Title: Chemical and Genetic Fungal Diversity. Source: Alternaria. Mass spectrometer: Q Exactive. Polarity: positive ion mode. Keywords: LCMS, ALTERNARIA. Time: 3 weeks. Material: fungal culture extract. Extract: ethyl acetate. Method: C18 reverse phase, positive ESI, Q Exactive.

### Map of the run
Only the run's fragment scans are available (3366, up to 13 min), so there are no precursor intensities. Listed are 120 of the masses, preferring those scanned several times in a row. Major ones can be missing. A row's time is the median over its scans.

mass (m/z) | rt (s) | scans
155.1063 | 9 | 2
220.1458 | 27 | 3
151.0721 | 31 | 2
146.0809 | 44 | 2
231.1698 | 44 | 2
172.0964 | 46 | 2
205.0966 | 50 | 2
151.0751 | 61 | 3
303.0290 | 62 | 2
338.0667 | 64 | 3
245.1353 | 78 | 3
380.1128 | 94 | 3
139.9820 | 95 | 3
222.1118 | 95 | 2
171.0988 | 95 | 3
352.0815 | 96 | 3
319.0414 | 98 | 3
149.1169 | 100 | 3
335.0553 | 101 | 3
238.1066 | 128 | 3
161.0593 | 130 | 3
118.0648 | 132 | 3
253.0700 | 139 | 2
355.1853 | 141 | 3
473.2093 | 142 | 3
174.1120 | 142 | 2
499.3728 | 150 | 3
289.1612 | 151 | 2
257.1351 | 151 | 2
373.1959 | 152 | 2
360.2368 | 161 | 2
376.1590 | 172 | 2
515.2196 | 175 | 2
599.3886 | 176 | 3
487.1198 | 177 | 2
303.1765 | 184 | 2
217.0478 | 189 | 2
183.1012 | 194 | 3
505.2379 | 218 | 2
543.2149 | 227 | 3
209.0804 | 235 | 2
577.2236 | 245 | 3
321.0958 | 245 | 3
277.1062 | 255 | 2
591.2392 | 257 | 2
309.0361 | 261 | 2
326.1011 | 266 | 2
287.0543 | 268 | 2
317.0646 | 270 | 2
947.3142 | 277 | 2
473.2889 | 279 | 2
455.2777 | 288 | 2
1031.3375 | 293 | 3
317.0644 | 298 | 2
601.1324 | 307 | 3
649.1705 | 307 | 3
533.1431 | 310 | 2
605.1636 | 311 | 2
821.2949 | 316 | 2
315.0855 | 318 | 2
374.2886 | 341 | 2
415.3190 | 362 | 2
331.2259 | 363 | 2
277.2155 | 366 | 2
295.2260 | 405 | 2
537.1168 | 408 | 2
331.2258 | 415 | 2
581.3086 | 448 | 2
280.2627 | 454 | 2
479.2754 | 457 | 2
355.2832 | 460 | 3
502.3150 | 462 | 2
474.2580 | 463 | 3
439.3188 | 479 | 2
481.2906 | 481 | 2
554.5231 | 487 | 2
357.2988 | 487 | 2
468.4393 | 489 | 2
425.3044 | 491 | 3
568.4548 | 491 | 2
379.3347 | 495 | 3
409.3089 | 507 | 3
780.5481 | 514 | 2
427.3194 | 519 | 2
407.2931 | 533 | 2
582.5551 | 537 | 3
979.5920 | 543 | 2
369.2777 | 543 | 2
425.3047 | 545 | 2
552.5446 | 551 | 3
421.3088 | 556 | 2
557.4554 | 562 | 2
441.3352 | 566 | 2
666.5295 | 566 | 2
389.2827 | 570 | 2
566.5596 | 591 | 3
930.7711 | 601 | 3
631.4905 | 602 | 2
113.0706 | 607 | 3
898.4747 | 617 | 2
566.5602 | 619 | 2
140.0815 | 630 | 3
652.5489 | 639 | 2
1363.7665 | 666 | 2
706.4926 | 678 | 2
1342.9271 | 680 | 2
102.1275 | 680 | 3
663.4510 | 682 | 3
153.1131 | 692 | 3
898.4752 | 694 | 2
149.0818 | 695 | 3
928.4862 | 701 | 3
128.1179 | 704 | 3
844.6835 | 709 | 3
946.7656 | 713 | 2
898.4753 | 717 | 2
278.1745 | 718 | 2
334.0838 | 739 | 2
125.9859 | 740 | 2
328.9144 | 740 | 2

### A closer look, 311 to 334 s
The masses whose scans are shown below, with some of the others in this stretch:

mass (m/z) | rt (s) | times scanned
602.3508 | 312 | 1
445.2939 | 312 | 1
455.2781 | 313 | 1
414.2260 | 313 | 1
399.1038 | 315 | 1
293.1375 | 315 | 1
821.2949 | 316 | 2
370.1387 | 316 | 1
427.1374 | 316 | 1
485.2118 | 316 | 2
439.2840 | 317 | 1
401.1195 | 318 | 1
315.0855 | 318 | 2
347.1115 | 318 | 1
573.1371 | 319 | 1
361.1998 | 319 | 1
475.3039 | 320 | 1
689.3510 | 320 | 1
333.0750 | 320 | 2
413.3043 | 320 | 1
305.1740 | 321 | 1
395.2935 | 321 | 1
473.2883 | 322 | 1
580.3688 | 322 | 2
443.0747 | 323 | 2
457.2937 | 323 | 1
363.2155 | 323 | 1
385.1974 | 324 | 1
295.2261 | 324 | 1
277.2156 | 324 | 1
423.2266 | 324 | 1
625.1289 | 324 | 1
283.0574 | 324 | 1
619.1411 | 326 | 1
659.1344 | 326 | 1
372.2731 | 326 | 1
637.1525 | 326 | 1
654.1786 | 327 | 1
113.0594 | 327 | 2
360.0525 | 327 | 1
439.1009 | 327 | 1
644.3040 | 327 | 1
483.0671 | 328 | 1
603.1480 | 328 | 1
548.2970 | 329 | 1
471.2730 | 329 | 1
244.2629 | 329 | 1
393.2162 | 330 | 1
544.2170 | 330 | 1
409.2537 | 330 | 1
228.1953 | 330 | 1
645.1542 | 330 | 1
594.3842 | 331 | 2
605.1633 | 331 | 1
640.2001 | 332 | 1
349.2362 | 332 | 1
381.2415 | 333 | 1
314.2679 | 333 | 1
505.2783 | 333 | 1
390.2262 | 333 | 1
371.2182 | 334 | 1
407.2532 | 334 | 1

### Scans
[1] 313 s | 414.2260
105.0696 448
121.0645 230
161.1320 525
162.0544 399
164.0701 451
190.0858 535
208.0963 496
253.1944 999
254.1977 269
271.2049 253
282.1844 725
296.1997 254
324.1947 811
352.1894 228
The ion is C24H32NO5+. Estimated probability 0.95.
Assigned peaks: 105.0696 C8H9+; 121.0645 C8H9O+; 161.1320 C12H17+; 162.0544 C9H8NO2+; 164.0701 C9H10NO2+; 190.0858 C11H12NO2+; 208.0963 C11H14NO3+; 253.1944 C19H25+; 271.2049 C19H27O+; 282.1844 C19H24NO+; 296.1997 C20H26NO+; 324.1947 C21H26NO2+; 352.1894 C22H26NO3+

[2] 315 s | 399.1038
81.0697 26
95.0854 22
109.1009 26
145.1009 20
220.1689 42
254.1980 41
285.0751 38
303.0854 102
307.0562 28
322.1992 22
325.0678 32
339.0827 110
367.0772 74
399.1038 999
Tentatively Betaethrin A, COC(=O)c1c(O)cc(C)cc1Oc1c(O)cc(OC)cc1COC(C)=O or a related isomer (C19H20O8, [M+Na]+). Estimated probability 0.50.
Candidates for C19H20O8 [M+Na]+, with the chance of each: Betaethrin A, COC(=O)c1c(O)cc(C)cc1Oc1c(O)cc(OC)cc1COC(C)=O 0.26; none of these 0.74
Assigned peaks: 81.0697 C6H9+; 95.0854 C7H11+; 109.1009 C8H13+; 145.1009 C11H13+; 285.0751 C16H13O5+; 303.0854 C16H15O6+; 307.0562 C16H12NaO5+; 325.0678 C16H14NaO6+; 339.0827 C17H16NaO6+; 367.0772 C18H16NaO7+; 399.1038 precursor

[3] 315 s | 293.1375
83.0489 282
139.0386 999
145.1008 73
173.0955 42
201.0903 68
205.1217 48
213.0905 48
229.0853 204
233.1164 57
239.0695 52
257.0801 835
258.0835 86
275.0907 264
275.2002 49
Likely formula C16H20O5 ([M+H]+, ion C16H21O5+). Estimated probability 0.81.
Assigned peaks: 83.0489 C5H7O+; 139.0386 C7H7O3+; 145.1008 C11H13+; 173.0955 C12H13O+; 201.0903 C13H13O2+; 205.1217 C13H17O2+; 213.0905 C14H13O2+; 229.0853 C14H13O3+; 233.1164 C14H17O3+

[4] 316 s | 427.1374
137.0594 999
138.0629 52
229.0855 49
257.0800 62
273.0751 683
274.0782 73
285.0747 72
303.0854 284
Best ion formula, uncertain: C23H23O8+. Estimated probability 0.84.
Assigned peaks: 137.0594 C8H9O2+; 229.0855 C14H13O3+; 257.0800 C15H13O4+; 273.0751 C15H13O5+; 285.0747 C16H13O5+; 303.0854 C16H15O6+

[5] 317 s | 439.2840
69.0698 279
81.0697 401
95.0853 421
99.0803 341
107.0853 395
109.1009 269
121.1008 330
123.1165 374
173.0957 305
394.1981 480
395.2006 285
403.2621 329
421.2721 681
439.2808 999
The ion is C28H39O4+. This scan alone may not settle the call. Estimated probability 0.95.
Assigned peaks: 69.0698 C5H9+; 81.0697 C6H9+; 95.0853 C7H11+; 99.0803 C6H11O+; 107.0853 C8H11+; 109.1009 C8H13+; 121.1008 C9H13+; 123.1165 C9H15+; 173.0957 C12H13O+; 403.2621 C28H35O2+; 421.2721 C28H37O3+; 439.2808 precursor

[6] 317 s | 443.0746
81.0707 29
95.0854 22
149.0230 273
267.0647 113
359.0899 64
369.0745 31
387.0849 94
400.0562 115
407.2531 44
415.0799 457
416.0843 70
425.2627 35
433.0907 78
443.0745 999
Best ion formula, uncertain: C25H15O8+. Estimated probability 0.78.
Assigned peaks: 149.0230 C8H5O3+; 359.0899 C22H15O5+; 369.0745 C23H13O5+; 387.0849 C23H15O6+; 400.0562 C23H12O7+•; 415.0799 C24H15O7+; 443.0745 precursor

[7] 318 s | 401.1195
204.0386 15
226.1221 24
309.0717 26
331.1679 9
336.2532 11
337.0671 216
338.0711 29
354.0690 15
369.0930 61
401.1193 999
The ion is C19H22NaO8+. Estimated probability 0.95.
Assigned peaks: 309.0717 C16H14NaO5+; 369.0930 C18H18NaO7+; 401.1193 precursor

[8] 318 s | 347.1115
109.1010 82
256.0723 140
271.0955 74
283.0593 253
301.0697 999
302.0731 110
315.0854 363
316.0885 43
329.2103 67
Likely formula C18H18O7 ([M+H]+, ion C18H19O7+). Estimated probability 0.99. Likely class: Benzene and substituted derivatives.
Assigned peaks: 109.1010 C8H13+; 256.0723 C15H12O4+•; 271.0955 C16H15O4+; 283.0593 C16H11O5+; 301.0697 C16H13O6+; 315.0854 C17H15O6+

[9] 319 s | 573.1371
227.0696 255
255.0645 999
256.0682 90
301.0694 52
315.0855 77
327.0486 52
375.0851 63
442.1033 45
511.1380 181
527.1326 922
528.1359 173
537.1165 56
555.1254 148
Likely formula C31H24O11 ([M+H]+, ion C31H25O11+). Estimated probability 0.94.
Assigned peaks: 227.0696 C14H11O3+; 255.0645 C15H11O4+; 301.0694 C16H13O6+; 315.0855 C17H15O6+; 327.0486 C17H11O7+; 375.0851 C22H15O6+; 511.1380 C30H23O8+; 527.1326 C30H23O9+; 537.1165 C31H21O9+; 555.1254 C31H23O10+

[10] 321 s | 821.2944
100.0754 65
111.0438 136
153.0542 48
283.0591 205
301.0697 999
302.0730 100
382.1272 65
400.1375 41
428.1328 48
Small ions: 111.0438 C6H7O2+, 100.0754 C5H10NO+. No formula scored well. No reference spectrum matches.

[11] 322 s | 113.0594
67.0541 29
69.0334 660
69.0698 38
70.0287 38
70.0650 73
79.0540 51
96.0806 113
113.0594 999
Small ions: 79.0540 C6H7+, 70.0287 C3H4NO+, 69.0698 C5H9+, 69.0334 C4H5O+. No formula scored well. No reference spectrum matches.

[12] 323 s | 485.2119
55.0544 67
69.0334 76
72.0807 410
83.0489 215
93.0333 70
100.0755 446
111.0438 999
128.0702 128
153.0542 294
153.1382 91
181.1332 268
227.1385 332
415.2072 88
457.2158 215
Candidate ion formulas, none certain: C22H33N2O10+, score 0.70. Assuming C22H33N2O10+: fragment formulas: 457.2158 C21H33N2O9+, 415.2072 C19H31N2O8+, 227.1385 C11H19N2O3+, 181.1332 C10H17N2O+, 153.1382 C9H17N2+, 153.0542 C8H9O3+, 128.0702 C6H10NO2+, 111.0438 C6H7O2+, 100.0755 C5H10NO+, 93.0333 C6H5O+, 83.0489 C5H7O+, 72.0807 C4H10N+, 69.0334 C4H5O+, 55.0544 C4H7+. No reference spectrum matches.

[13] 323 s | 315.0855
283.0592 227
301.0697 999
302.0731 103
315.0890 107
The ion is C17H15O6+. Estimated probability 1.00.
Assigned peaks: 283.0592 C16H11O5+; 301.0697 C16H13O6+; 315.0890 precursor

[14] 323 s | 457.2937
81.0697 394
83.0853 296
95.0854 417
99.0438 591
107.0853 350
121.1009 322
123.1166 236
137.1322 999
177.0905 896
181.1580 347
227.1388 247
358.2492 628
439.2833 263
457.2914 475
The ion is C28H41O5+. Estimated probability 1.00.
Assigned peaks: 81.0697 C6H9+; 83.0853 C6H11+; 95.0854 C7H11+; 99.0438 C5H7O2+; 107.0853 C8H11+; 121.1009 C9H13+; 123.1166 C9H15+; 137.1322 C10H17+; 177.0905 C11H13O2+; 181.1580 C12H21O+; 358.2492 C23H34O3+•; 439.2833 C28H39O4+; 457.2914 precursor

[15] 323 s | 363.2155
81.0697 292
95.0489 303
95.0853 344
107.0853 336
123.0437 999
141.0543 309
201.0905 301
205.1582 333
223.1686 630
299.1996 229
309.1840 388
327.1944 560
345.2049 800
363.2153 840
The ion is C21H31O5+. Estimated probability 1.00. Likely class: Prenol lipids.
Assigned peaks: 81.0697 C6H9+; 95.0489 C6H7O+; 95.0853 C7H11+; 107.0853 C8H11+; 123.0437 C7H7O2+; 141.0543 C7H9O3+; 201.0905 C13H13O2+; 205.1582 C14H21O+; 223.1686 C14H23O2+; 299.1996 C20H27O2+; 309.1840 C21H25O2+; 327.1944 C21H27O3+; 345.2049 C21H29O4+; 363.2153 precursor

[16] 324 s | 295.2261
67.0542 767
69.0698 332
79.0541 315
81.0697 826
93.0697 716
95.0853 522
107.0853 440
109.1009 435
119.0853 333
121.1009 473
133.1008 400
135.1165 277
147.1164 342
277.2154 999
The ion is C18H31O3+. Estimated probability 1.00.
Assigned peaks: 67.0542 C5H7+; 69.0698 C5H9+; 79.0541 C6H7+; 81.0697 C6H9+; 93.0697 C7H9+; 95.0853 C7H11+; 107.0853 C8H11+; 109.1009 C8H13+; 119.0853 C9H11+; 121.1009 C9H13+; 133.1008 C10H13+; 135.1165 C10H15+; 147.1164 C11H15+; 277.2154 C18H29O2+

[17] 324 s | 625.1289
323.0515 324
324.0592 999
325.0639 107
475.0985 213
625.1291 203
The ion is C32H26NaO12+. Another ion of the same compound would help confirm this. Estimated probability 0.95.
Assigned peaks: 323.0515 C16H12NaO6+; 324.0592 C16H13NaO6+•; 475.0985 C24H20NaO9+; 625.1291 precursor

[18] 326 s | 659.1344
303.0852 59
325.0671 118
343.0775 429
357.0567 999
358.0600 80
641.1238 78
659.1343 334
Likely formula C32H28O14 ([M+Na]+, ion C32H28NaO14+). Another ion of the same compound would help confirm this. Estimated probability 0.92.
Assigned peaks: 303.0852 C16H15O6+; 325.0671 C16H14NaO6+; 343.0775 C16H16NaO7+; 357.0567 C16H14NaO8+; 641.1238 C32H26NaO13+; 659.1343 precursor

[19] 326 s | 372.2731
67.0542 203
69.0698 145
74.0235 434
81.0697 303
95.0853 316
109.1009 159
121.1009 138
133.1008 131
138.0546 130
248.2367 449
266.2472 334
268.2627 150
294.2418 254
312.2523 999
The ion is C20H38NO5+. Estimated probability 0.99. Likely class: Carboxylic acids and derivatives.
Assigned peaks: 67.0542 C5H7+; 69.0698 C5H9+; 74.0235 C2H4NO2+; 81.0697 C6H9+; 95.0853 C7H11+; 109.1009 C8H13+; 121.1009 C9H13+; 133.1008 C10H13+; 138.0546 C7H8NO2+; 248.2367 C17H30N+; 266.2472 C17H32NO+; 268.2627 C17H34NO+; 294.2418 C18H32NO2+; 312.2523 C18H34NO3+

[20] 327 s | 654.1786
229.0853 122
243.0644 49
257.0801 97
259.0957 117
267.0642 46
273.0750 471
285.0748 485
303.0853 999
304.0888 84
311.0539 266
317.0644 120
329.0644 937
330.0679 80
Elutes with scan 18, and together they fit one molecule, C32H28O14, as [M+Na]+ there and [M+NH4]+ here. The ion is then C32H32NO14+.
Assigned peaks: 229.0853 C14H13O3+; 243.0644 C14H11O4+; 257.0801 C15H13O4+; 259.0957 C15H15O4+; 267.0642 C16H11O4+; 273.0750 C15H13O5+; 285.0748 C16H13O5+; 303.0853 C16H15O6+; 311.0539 C17H11O6+; 317.0644 C16H13O7+; 329.0644 C17H13O7+

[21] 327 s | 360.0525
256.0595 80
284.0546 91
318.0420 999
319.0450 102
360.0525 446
Likely formula C17H13NO6S ([M+H]+, ion C17H14NO6S+). Estimated probability 0.84.
Assigned peaks: 256.0595 C14H10NO4+; 284.0546 C15H10NO5+; 318.0420 C15H12NO5S+; 360.0525 precursor

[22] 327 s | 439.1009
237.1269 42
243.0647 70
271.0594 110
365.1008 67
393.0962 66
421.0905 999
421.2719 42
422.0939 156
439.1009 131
The ion is C23H19O9+. Estimated probability 0.99.
Assigned peaks: 243.0647 C14H11O4+; 271.0594 C15H11O5+; 365.1008 C21H17O6+; 393.0962 C22H17O7+; 421.0905 C23H17O8+; 439.1009 precursor

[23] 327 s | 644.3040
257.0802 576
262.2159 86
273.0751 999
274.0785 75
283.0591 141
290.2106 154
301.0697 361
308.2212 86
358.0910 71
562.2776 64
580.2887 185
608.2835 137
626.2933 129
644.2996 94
Neutral losses: H2O to 626.2933, 2 H2O to 608.2835, CH2O2 + H2O to 580.2887. Candidate ion formulas, none certain: C34H46NO11+, score 0.82. Assuming C34H46NO11+: fragment formulas: 626.2933 C34H44NO10+, 608.2835 C34H42NO9+, 580.2887 C33H42NO8+, 562.2776 C33H40NO7+, 358.0910 C18H16NO7+, 308.2212 C18H30NO3+, 301.0697 C16H13O6+, 290.2106 C18H28NO2+, 283.0591 C16H11O5+, 273.0751 C15H13O5+, 262.2159 C17H28NO+, 257.0802 C15H13O4+. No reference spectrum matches.

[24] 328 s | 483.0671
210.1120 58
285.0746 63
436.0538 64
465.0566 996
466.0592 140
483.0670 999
Neutral losses: H2O to 465.0566. Candidate ion formulas, none certain: C20H15ClF3N4O5+, score 0.17. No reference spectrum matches.

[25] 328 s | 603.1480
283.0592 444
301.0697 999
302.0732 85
The ion is C32H27O12+. Estimated probability 0.98.
Assigned peaks: 283.0592 C16H11O5+; 301.0697 C16H13O6+

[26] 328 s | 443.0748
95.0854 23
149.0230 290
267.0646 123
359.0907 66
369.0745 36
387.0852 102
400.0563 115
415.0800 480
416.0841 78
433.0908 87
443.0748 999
Best ion formula, uncertain: C25H15O8+. Estimated probability 0.78.
Assigned peaks: 149.0230 C8H5O3+; 359.0907 C22H15O5+; 369.0745 C23H13O5+; 387.0852 C23H15O6+; 400.0563 C23H12O7+•; 415.0800 C24H15O7+; 443.0748 precursor

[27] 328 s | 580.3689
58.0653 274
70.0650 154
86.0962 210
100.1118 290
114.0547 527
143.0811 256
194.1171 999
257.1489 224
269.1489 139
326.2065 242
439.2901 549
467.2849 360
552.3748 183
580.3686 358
Tentatively CCC(C)C1NC(=O)C2CCCN2C(=O)C(C(C)C)OC(=O)CCNC(=O)C(C)N(C)C(=O)C(C(C)C)N(C)C1=O or a related isomer (C29H49N5O7, [M+H]+). Estimated probability 0.51. Likely class: Peptidomimetics.
Assigned peaks: 58.0653 C3H8N+; 70.0650 C4H8N+; 86.0962 C5H12N+; 100.1118 C6H14N+; 114.0547 C5H8NO2+; 143.0811 C6H11N2O2+; 194.1171 C11H16NO2+; 257.1489 C12H21N2O4+; 269.1489 C13H21N2O4+; 326.2065 C16H28N3O4+; 439.2901 C22H39N4O5+; 467.2849 C23H39N4O6+; 552.3748 C28H50N5O6+; 580.3686 precursor

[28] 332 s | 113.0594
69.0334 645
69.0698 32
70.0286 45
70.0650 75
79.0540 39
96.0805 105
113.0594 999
Small ions: 79.0540 C6H7+, 70.0286 C3H4NO+, 69.0334 C4H5O+. No formula scored well. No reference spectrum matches.

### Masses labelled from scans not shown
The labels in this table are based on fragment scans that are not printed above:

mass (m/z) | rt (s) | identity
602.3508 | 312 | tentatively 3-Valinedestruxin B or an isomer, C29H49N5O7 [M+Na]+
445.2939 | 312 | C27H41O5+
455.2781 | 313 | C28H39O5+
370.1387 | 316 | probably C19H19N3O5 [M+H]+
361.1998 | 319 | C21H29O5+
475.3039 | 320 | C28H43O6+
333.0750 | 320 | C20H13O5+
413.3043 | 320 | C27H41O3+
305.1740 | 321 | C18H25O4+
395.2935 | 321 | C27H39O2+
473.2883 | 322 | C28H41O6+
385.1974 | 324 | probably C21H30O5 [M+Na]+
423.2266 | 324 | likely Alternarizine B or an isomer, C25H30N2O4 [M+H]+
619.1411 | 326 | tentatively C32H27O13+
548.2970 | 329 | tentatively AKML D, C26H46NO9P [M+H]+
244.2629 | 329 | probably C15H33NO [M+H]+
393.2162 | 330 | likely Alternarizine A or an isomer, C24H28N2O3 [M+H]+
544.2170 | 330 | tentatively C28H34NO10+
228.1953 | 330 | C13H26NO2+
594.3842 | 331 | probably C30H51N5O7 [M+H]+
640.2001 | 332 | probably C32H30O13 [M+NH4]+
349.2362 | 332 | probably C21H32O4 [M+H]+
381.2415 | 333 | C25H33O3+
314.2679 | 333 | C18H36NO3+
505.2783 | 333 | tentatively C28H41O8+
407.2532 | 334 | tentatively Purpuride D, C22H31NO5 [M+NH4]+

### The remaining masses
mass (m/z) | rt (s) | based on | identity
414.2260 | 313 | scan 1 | C24H32NO5+
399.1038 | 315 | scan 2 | tentatively Betaethrin A or an isomer, C19H20O8 [M+Na]+
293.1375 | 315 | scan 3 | probably C16H20O5 [M+H]+
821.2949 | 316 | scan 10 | no label
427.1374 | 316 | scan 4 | tentatively C23H23O8+
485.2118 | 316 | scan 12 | no label
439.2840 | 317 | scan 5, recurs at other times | probably C28H39O4+ (perhaps background, or a peak's tail)
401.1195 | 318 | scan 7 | C19H22NaO8+
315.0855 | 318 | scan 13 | C17H15O6+
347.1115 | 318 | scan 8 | probably C18H18O7 [M+H]+
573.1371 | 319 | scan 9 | probably C31H24O11 [M+H]+
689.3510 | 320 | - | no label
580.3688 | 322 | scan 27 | tentatively CCC(C)C1NC(=O)C2CCCN2C(=O)C(C(C)C)OC(=O)CCNC(=O)C(C)N(C)C(=O)C(C(C)C)N(C)C1=O or an isomer, C29H49N5O7 [M+H]+
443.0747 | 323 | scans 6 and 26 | tentatively C25H15O8+
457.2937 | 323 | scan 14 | C28H41O5+
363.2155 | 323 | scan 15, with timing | probably [M+H]+ of the molecule that gives 385.1974 (C21H30O5)
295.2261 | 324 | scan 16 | C18H31O3+
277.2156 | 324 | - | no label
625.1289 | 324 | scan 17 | probably C32H26NaO12+
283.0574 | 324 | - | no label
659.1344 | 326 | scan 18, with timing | probably [M+Na]+ of the molecule that gives 654.1786 (C32H28O14)
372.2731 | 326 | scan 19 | C20H38NO5+
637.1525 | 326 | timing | probably [M+H]+ of the molecule that gives 654.1786 (C32H28O14)
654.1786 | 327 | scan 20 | probably C32H28O14 [M+NH4]+
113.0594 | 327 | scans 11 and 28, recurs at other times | no label (perhaps background, or a peak's tail)
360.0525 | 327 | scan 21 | probably C17H13NO6S [M+H]+
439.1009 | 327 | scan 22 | C23H19O9+
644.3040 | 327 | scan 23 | no label
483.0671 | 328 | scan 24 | no label
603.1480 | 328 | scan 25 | C32H27O12+
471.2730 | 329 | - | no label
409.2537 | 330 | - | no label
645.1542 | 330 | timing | probably [M+Na]+ of the molecule that gives 640.2001 (C32H30O13)
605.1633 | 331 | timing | probably [M+H-H2O]+ of the molecule that gives 640.2001 (C32H30O13)
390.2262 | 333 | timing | probably [M+H]+ of the molecule that gives 407.2532 (tentatively Purpuride D)
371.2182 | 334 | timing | probably [M+Na]+ of the molecule that gives 349.2362 (C21H32O4)

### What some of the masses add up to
- At 324 s, 2 masses probably come from one molecule, C21H30O5: 385.1974 [M+Na]+ and 363.2155 [M+H]+.
- At 327 s, 3 masses probably come from one molecule, C32H28O14: 654.1786 [M+NH4]+, 637.1525 [M+H]+ and 659.1344 [M+Na]+.
- At 332 s, 3 masses probably come from one molecule, C32H30O13: 640.2001 [M+NH4]+, 645.1542 [M+Na]+ and 605.1633 [M+H-H2O]+.
- At 332 s, 2 masses probably come from one molecule, C21H32O4: 349.2362 [M+H]+ and 371.2182 [M+Na]+.
- At 334 s, 2 masses probably come from one molecule, tentatively Purpuride D (C22H31NO5): 407.2532 [M+NH4]+ and 390.2262 [M+H]+.